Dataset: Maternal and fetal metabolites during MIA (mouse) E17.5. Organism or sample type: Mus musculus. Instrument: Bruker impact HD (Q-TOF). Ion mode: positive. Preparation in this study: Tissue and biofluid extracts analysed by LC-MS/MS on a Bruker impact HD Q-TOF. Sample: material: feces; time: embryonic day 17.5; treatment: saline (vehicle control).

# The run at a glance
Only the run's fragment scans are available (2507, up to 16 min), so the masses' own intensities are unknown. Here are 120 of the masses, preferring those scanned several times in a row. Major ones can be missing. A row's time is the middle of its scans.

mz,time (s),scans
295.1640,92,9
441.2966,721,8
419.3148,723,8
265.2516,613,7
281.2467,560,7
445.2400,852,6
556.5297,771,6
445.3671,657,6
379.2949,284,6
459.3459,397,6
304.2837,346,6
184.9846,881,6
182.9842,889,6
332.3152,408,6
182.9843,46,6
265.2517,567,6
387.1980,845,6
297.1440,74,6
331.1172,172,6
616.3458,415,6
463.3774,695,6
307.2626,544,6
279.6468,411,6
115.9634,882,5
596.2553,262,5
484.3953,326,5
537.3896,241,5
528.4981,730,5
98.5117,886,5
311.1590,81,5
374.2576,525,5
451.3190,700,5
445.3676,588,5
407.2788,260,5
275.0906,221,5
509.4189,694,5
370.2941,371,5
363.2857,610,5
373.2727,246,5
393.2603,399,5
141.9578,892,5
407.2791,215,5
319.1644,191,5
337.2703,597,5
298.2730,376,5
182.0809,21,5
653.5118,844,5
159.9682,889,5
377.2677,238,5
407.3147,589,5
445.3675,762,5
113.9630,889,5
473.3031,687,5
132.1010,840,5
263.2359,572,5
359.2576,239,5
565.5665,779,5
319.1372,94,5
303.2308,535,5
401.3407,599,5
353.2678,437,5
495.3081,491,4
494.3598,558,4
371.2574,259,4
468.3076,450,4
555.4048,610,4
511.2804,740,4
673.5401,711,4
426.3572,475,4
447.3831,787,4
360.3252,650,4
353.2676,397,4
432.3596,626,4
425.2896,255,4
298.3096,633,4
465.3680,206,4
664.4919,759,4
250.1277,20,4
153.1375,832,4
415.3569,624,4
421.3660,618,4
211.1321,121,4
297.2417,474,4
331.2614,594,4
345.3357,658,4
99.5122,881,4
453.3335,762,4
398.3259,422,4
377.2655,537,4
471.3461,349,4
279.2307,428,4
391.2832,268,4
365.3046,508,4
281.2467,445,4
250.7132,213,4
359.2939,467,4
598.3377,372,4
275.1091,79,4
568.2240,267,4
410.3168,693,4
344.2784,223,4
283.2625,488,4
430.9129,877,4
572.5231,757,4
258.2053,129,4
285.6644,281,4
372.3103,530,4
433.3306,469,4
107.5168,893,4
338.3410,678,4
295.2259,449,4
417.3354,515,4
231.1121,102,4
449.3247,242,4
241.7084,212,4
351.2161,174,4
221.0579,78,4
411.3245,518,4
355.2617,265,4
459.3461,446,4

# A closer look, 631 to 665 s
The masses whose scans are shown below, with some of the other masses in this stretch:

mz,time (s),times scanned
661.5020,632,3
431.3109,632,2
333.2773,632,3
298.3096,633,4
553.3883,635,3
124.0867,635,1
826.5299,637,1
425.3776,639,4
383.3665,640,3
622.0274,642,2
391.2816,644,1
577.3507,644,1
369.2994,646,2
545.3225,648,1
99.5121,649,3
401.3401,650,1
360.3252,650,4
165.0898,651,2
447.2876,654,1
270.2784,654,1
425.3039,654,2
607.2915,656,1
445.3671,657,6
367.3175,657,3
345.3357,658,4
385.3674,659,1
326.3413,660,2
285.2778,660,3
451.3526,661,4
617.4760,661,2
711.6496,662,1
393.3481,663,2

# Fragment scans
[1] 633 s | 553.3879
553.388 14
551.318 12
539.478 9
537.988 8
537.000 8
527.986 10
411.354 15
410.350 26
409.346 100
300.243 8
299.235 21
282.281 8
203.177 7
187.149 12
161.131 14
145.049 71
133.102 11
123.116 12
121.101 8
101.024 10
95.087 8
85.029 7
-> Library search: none. Formula: undetermined. Small ions: 123.116 C9H15+, 121.101 C9H13+.

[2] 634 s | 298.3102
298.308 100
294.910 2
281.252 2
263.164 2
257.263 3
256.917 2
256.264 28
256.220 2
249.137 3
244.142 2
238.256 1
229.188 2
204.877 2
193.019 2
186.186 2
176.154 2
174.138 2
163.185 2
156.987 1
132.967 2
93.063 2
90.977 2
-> Best ion formula, uncertain: C19H40NO+.

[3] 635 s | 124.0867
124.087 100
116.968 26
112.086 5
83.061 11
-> Ion formula C6H10N3+; adduct and structure open. A better scan would help confirm this.

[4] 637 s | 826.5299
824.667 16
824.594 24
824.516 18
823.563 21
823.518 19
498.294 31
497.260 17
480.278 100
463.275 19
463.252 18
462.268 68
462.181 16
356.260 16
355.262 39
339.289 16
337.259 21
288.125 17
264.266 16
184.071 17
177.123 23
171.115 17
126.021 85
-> Best ion formula, uncertain: C46H78NNaO8P+. This ion alone may not settle the call.

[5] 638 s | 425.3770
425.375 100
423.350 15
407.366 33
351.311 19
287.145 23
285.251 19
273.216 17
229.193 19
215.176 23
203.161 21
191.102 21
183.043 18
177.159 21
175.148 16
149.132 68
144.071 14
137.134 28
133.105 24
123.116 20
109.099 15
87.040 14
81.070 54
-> Assigned product ions: 149.132 C11H17+, 81.070 C6H9+. Ion formula C30H49O+; adduct and structure open. Much of the strong signal is not assigned to this ion.

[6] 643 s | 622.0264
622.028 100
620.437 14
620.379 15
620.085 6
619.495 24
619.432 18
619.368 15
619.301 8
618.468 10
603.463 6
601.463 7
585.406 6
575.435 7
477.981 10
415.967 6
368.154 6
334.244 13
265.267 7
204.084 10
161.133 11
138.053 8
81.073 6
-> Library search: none. Formula: undetermined. Small ions: 161.133 C12H17+.

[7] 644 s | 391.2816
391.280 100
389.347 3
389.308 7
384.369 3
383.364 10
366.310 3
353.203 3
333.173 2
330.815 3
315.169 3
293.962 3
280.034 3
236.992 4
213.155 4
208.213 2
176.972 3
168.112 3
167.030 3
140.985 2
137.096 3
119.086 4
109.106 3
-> Best ion formula, uncertain: C22H40NaO4+. This ion alone may not settle the call.

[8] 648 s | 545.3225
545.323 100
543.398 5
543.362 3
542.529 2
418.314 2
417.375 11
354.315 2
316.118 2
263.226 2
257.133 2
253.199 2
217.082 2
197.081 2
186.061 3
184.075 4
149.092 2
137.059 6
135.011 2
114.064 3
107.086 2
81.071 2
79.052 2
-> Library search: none. Formula: undetermined. Small ions: 107.086 C8H11+.

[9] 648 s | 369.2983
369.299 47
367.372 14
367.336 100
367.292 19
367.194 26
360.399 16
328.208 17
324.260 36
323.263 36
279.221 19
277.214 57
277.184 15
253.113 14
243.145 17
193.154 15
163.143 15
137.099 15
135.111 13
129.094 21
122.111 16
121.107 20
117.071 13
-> Best ion formula, uncertain: C22H41O4+. A better scan would help confirm this. Much of the strong signal is not assigned to this ion.

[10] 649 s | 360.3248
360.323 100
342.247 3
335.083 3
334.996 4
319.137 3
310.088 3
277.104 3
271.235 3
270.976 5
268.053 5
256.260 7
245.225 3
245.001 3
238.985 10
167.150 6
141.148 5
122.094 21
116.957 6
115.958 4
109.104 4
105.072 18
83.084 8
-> Ion formula C24H42NO+; adduct and structure open.

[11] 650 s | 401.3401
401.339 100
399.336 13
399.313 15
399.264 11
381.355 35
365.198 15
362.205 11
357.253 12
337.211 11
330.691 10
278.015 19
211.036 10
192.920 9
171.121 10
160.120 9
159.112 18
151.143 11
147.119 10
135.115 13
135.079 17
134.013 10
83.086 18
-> Best ion formula, uncertain: C27H45O2+. Much of the strong signal is not assigned to this ion.

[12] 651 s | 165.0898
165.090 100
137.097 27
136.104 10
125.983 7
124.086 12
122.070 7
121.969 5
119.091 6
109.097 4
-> Ion formula C10H13O2+; adduct and structure open. A better scan would help confirm this.

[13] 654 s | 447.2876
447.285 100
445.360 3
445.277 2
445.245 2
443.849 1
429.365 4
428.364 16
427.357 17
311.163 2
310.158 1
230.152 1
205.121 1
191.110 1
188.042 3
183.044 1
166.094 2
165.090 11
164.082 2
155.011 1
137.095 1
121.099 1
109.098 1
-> Best ion formula, uncertain: C28H40NaO3+. This ion alone may not settle the call.

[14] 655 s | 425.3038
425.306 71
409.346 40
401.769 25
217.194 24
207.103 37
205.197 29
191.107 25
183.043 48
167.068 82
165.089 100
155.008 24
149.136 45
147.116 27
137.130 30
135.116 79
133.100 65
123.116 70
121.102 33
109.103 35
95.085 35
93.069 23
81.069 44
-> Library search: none. Formula: undetermined. Small ions: 135.116 C10H15+, 133.100 C10H13+, 123.116 C9H15+, 95.085 C7H11+, 81.069 C6H9+.

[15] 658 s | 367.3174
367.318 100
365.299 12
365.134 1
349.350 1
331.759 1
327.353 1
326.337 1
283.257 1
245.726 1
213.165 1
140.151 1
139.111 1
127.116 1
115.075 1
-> Ion formula C21H44NaO3+; adduct and structure open. This ion alone may not settle the call.

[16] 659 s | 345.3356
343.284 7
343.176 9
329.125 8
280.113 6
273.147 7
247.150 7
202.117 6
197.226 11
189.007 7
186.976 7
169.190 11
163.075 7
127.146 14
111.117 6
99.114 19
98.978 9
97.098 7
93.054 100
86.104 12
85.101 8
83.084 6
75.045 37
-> Assigned ions: 197.226 C14H29+, 93.054 C3H9O3+. Probably MG O-18:0, C21H44O3, as [M+H]+.

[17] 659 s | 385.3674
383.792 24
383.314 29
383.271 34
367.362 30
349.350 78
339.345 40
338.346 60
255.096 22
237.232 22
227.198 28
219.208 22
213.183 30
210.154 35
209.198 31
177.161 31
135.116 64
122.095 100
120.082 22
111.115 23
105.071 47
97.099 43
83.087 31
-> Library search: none. Formula: undetermined. Small ions: 135.116 C10H15+.

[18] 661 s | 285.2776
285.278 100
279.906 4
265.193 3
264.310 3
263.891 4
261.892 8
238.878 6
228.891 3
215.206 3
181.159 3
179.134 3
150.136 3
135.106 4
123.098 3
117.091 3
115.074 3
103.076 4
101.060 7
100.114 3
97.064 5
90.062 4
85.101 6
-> Best ion formula, uncertain: C18H37O2+.

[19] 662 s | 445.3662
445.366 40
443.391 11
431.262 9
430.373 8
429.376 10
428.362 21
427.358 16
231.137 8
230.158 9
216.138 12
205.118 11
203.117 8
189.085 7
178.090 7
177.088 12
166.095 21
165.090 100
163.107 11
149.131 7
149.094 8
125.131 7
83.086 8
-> Assigned ions: 231.137 C15H19O2+, 165.090 C10H13O2+, 149.131 C11H17+. Best ion formula, uncertain: C29H49O3+. Class: Prenol lipids.

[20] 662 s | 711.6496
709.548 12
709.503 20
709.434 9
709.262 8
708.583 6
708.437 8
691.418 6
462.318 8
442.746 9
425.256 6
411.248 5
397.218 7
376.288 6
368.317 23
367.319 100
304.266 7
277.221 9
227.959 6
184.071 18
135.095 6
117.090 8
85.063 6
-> Probably MG O-18:0, C21H44O3, as [2M+Na]+. This ion alone may not settle the call.

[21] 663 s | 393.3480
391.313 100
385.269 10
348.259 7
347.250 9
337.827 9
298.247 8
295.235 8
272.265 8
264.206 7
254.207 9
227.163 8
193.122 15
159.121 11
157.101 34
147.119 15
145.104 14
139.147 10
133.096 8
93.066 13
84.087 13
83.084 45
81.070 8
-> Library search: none. Formula: undetermined. Small ions: 133.096 C5H13N2O2+, 83.084 C6H11+, 81.070 C6H9+.

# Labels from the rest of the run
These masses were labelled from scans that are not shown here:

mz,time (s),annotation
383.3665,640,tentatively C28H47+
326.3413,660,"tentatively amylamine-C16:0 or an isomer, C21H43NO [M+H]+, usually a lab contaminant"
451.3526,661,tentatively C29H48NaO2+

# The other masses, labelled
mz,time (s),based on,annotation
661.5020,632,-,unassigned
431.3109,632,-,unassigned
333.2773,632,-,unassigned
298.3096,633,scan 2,tentatively C19H40NO+
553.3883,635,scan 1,unassigned
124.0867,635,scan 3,probably C6H10N3+
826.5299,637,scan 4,tentatively C46H78NNaO8P+
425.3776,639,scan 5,probably C30H49O+ (the spectrum may be mixed)
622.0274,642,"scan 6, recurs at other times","unassigned (perhaps background, or a peak's tail)"
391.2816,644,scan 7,tentatively C22H40NaO4+
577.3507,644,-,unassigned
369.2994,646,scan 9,tentatively C22H41O4+ (the spectrum may be mixed)
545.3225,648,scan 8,unassigned
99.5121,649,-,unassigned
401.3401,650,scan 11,tentatively C27H45O2+ (the spectrum may be mixed)
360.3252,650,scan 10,probably C24H42NO+
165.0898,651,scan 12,probably C10H13O2+
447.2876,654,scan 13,tentatively C28H40NaO3+
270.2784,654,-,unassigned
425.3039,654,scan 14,unassigned
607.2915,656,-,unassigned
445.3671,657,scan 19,tentatively C29H49O3+
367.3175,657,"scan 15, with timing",probably [M+Na]+ of the molecule that gives 345.3357 (likely MG O-18:0)
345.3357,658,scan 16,"likely MG O-18:0, C21H44O3 [M+H]+"
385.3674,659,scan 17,unassigned
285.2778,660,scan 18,tentatively C18H37O2+
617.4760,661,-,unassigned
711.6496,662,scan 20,"likely MG O-18:0, C21H44O3 [2M+Na]+"
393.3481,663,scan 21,unassigned

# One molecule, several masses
- At 658 s, 2 masses probably come from one molecule, likely MG O-18:0 (C21H44O3): 345.3357 [M+H]+ and 367.3175 [M+Na]+.